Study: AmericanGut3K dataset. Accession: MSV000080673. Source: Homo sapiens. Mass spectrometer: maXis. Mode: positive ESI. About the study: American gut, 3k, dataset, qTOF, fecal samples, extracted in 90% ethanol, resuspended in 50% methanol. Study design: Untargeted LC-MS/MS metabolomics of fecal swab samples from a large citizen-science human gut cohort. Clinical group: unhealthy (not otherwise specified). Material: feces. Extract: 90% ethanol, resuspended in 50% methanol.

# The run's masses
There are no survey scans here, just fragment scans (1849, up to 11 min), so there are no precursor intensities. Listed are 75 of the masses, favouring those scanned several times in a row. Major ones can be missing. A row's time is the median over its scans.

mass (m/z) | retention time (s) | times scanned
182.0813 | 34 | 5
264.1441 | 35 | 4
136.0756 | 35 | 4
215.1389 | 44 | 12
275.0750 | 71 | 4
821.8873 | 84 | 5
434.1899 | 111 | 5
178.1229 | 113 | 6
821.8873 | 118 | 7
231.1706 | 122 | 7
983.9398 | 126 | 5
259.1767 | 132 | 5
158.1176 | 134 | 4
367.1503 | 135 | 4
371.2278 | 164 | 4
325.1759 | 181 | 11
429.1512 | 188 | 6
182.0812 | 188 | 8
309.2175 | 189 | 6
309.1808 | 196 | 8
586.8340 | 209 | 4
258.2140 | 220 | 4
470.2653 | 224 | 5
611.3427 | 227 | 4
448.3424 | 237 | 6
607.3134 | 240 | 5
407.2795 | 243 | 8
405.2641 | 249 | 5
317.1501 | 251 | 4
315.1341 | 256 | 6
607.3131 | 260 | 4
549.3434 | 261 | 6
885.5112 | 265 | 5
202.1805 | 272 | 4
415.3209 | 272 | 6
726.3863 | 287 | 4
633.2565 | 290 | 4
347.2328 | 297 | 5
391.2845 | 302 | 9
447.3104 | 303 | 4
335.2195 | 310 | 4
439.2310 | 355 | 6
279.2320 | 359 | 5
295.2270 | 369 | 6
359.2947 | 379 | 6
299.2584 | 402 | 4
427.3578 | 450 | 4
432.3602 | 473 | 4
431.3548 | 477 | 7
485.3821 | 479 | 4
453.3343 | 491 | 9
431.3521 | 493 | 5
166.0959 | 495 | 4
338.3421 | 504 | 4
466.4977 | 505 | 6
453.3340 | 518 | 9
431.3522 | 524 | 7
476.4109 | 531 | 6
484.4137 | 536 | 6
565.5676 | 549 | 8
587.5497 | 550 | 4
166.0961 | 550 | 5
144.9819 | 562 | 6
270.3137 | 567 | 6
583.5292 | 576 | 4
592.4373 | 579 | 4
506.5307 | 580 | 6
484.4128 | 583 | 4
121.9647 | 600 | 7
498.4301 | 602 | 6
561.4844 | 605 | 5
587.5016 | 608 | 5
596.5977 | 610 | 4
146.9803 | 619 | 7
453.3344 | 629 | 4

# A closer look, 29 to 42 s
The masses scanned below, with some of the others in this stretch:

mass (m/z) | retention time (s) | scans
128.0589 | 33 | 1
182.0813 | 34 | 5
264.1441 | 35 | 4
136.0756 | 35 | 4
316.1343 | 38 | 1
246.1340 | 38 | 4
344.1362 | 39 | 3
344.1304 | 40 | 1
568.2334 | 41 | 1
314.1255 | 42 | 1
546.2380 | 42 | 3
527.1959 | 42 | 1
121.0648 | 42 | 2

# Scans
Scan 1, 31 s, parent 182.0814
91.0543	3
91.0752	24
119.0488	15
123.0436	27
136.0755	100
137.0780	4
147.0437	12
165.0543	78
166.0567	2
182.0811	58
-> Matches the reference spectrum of Tyrosine. Formula C9H11NO3, ion [M+H]+, structure NC(Cc1ccc(O)cc1)C(=O)O. Belongs to Organic acids and derivatives > Carboxylic acids and derivatives.
Peaks: 91.0543 = C7H7+; 119.0488 = C8H7O+; 123.0436 = C7H7O2+; 136.0755 = C8H10NO+; 147.0437 = C9H7O2+; 165.0543 = C9H9O3+; 182.0811 = precursor

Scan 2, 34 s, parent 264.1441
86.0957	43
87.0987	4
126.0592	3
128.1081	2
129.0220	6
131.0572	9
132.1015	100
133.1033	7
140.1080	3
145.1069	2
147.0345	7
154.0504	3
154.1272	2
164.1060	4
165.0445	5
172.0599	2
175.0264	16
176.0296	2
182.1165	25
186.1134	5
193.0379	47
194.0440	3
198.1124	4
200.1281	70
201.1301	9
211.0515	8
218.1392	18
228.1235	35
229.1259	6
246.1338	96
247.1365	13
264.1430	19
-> Ion C11H22NO6+, likely [M+H]+ of C11H21NO6; structure open. Likely class: Carboxylic acids and derivatives.
Candidates for C11H21NO6 [M+H]+, with the chance of each: CC(C)CC(NCC(=O)C(O)C(O)CO)C(=O)O (0.19); CC(C)CC(NCC1(O)OCC(O)C1O)C(=O)O (in silico) (0.11); CCC(C)C(NCC(=O)C(O)C(O)CO)C(=O)O (0.04); none of these (0.66)
Peaks: 86.0957 = C5H12N+; 132.1015 = C6H14NO2+; 182.1165 = C10H16NO2+; 200.1281 = C10H18NO3+; 218.1392 = C10H20NO4+; 228.1235 = C11H18NO4+; 246.1338 = C11H20NO5+; 264.1430 = precursor

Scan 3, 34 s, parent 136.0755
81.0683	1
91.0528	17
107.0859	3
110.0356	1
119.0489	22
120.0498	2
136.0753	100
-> Ion formula C8H10NO+; adduct and structure open. Possibly formed in the source.
Peaks: 119.0489 = C8H7O+; 136.0753 = precursor

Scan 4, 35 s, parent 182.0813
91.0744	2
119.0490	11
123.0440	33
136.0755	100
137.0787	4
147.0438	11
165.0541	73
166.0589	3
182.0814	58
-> Putatively Tyrosine (C9H11NO3, [M+H]+): c1cc(O)ccc1CC(N)C(=O)O. Belongs to Carboxylic acids and derivatives.
Peaks: 119.0490 = C8H7O+; 123.0440 = C7H7O2+; 136.0755 = C8H10NO+; 147.0438 = C9H7O2+; 165.0541 = C9H9O3+; 182.0814 = precursor

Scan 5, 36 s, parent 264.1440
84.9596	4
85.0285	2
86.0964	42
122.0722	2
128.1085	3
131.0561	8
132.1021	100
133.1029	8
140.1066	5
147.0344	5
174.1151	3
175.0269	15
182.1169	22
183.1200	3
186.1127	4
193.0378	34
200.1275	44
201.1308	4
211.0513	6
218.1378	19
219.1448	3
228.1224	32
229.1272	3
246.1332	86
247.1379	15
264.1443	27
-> Ion C11H22NO6+, likely [M+H]+ of C11H21NO6; structure open. Likely class: Carboxylic acids and derivatives.
Candidates for C11H21NO6 [M+H]+, with the chance of each: CC(C)CC(NCC(=O)C(O)C(O)CO)C(=O)O (0.19); CC(C)CC(NCC1(O)OCC(O)C1O)C(=O)O (in silico) (0.11); CCC(C)C(NCC(=O)C(O)C(O)CO)C(=O)O (0.04); none of these (0.66)
Peaks: 86.0964 = C5H12N+; 132.1021 = C6H14NO2+; 140.1066 = C8H14NO+; 182.1169 = C10H16NO2+; 200.1275 = C10H18NO3+; 218.1378 = C10H20NO4+; 228.1224 = C11H18NO4+; 246.1332 = C11H20NO5+; 264.1443 = precursor

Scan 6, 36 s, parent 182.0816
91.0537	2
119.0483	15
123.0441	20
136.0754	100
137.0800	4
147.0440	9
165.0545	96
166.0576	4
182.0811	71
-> [M+H]+, C9H11NO3, Oc1ccc(CC(N)C(=O)O)cc1, Tyrosine [level 2]. (Carboxylic acids and derivatives).
Peaks: 119.0483 = C8H7O+; 123.0441 = C7H7O2+; 136.0754 = C8H10NO+; 147.0440 = C9H7O2+; 165.0545 = C9H9O3+; 182.0811 = precursor

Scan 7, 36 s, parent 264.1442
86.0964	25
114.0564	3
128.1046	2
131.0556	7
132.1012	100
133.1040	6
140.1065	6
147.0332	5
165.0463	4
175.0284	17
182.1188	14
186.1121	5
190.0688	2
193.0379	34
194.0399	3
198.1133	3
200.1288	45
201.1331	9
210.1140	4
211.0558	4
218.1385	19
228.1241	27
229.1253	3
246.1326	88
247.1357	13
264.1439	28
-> Ion C11H22NO6+, likely [M+H]+ of C11H21NO6; structure open. Likely class: Carboxylic acids and derivatives. This scan alone may not settle the call.
Candidates for C11H21NO6 [M+H]+, with the chance of each: CC(C)CC(NCC(=O)C(O)C(O)CO)C(=O)O (0.17); CC(C)CC(NCC1(O)OCC(O)C1O)C(=O)O (in silico) (0.05); none of these (0.78)
Peaks: 86.0964 = C5H12N+; 132.1012 = C6H14NO2+; 140.1065 = C8H14NO+; 186.1121 = C9H16NO3+; 218.1385 = C10H20NO4+; 246.1326 = C11H20NO5+; 264.1439 = precursor

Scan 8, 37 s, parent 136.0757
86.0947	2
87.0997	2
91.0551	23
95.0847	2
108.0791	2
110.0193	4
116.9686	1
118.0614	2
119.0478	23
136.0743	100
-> Ion formula C8H10NO+; adduct and structure open. This scan alone may not settle the call.

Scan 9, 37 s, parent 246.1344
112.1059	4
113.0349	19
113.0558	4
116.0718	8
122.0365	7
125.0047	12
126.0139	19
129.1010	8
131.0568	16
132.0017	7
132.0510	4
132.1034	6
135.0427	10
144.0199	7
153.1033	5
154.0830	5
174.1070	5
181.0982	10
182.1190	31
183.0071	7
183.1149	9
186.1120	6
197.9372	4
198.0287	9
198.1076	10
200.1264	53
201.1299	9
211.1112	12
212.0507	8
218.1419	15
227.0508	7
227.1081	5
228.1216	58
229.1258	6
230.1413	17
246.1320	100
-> Comes out with scan 2, and the two masses fit one molecule, C11H21NO6, as [M+H]+ there and [M+H-H2O]+ here. So this ion is probably C11H20NO5+.

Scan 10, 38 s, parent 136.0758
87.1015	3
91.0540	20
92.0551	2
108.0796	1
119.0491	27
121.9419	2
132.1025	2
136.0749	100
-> Ion formula C8H10NO+; adduct and structure open. Possibly formed in the source.
Peaks: 91.0540 = C7H7+; 108.0796 = C7H10N+; 119.0491 = C8H7O+; 136.0749 = precursor

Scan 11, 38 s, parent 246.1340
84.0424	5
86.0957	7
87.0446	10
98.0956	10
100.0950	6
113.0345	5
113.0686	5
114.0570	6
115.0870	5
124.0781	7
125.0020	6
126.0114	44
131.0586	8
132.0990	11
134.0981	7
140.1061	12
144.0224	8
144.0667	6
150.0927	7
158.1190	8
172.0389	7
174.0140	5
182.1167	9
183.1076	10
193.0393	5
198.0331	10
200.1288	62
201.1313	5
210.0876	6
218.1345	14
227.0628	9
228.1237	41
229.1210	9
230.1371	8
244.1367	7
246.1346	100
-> Elutes with scan 2, and together they fit one molecule, C11H21NO6, as [M+H]+ there and [M+H-H2O]+ here. So this ion is probably C11H20NO5+.

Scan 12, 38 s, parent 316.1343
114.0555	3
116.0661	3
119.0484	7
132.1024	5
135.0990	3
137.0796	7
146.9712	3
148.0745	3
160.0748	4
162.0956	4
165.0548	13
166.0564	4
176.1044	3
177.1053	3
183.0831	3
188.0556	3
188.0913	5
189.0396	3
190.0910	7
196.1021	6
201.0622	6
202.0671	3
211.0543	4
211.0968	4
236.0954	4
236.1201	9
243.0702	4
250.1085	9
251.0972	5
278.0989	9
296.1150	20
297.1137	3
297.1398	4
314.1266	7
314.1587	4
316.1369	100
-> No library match. No confident formula. Fragments with one fitting formula: 132.1024 C6H14NO2+, 114.0555 C5H8NO2+.

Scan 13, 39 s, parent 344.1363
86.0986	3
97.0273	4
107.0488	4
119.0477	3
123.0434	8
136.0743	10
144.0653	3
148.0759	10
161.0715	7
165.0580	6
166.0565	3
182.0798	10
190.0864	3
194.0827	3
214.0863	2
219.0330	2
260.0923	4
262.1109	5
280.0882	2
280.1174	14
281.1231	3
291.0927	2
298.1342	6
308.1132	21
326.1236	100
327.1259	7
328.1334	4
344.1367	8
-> Ion C15H22NO8+, likely [M+H]+ of C15H21NO8; structure open. Likely class: Carboxylic acids and derivatives.
Candidates for C15H21NO8 [M+H]+, with the chance of each: N-(1-deoxy-fructopyranos-1-yl)-tyrosine betaine, O=C(O)C(Cc1ccc(O)cc1)NCC1(O)OCC(O)C(O)C1O (0.18); N-Fructosyl tyrosine, O=C(O)C(Cc1ccc(O)cc1)NCC1(O)OC(CO)C(O)C1O (0.17); O=C(O)C(Cc1ccc(O)cc1)NCC(=O)C(O)C(O)C(O)CO (0.03); none of these (0.62)
Peaks: 97.0273 = C5H5O2+; 107.0488 = C7H7O+; 123.0434 = C7H7O2+; 148.0759 = C9H10NO+; 280.1174 = C14H18NO5+; 308.1132 = C15H18NO6+; 326.1236 = C15H20NO7+; 344.1367 = precursor

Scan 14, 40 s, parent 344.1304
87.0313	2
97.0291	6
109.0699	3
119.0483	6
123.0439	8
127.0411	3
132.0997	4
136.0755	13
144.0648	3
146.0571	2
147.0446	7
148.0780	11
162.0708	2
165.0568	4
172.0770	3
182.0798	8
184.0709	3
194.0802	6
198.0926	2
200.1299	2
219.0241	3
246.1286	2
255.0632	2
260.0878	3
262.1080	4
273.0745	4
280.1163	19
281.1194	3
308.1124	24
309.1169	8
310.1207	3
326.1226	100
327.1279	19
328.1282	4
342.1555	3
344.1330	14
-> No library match. No confident formula. Fragments with one fitting formula: 136.0755 C8H10NO+, 123.0439 C7H7O2+.

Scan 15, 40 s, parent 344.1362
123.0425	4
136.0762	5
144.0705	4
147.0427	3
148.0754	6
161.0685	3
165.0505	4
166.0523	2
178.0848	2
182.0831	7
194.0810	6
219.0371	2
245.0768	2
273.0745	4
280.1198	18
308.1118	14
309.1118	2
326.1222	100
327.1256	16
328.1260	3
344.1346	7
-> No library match. No confident formula. Precursor loses CH2O2 + H2O to 280.1198. Fragments with one fitting formula: 136.0762 C8H10NO+.

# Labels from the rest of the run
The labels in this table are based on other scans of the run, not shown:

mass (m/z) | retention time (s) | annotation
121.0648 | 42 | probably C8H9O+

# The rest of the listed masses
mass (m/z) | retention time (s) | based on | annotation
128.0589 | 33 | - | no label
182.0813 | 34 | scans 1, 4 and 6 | putatively Tyrosine, C9H11NO3 [M+H]+
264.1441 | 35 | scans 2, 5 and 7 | probably C11H21NO6 [M+H]+
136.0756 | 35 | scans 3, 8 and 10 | C8H10NO+
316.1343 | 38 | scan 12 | no label
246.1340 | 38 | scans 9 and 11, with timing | probably [M+H-H2O]+ of the molecule that gives 264.1441 (C11H21NO6)
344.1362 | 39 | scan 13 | probably C15H21NO8 [M+H]+
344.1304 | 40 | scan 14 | no label
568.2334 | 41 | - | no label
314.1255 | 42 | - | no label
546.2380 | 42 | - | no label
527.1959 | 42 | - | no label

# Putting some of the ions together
- At 35 s, 2 masses probably come from one molecule, C11H21NO6: 264.1441 [M+H]+ and 246.1340 [M+H-H2O]+.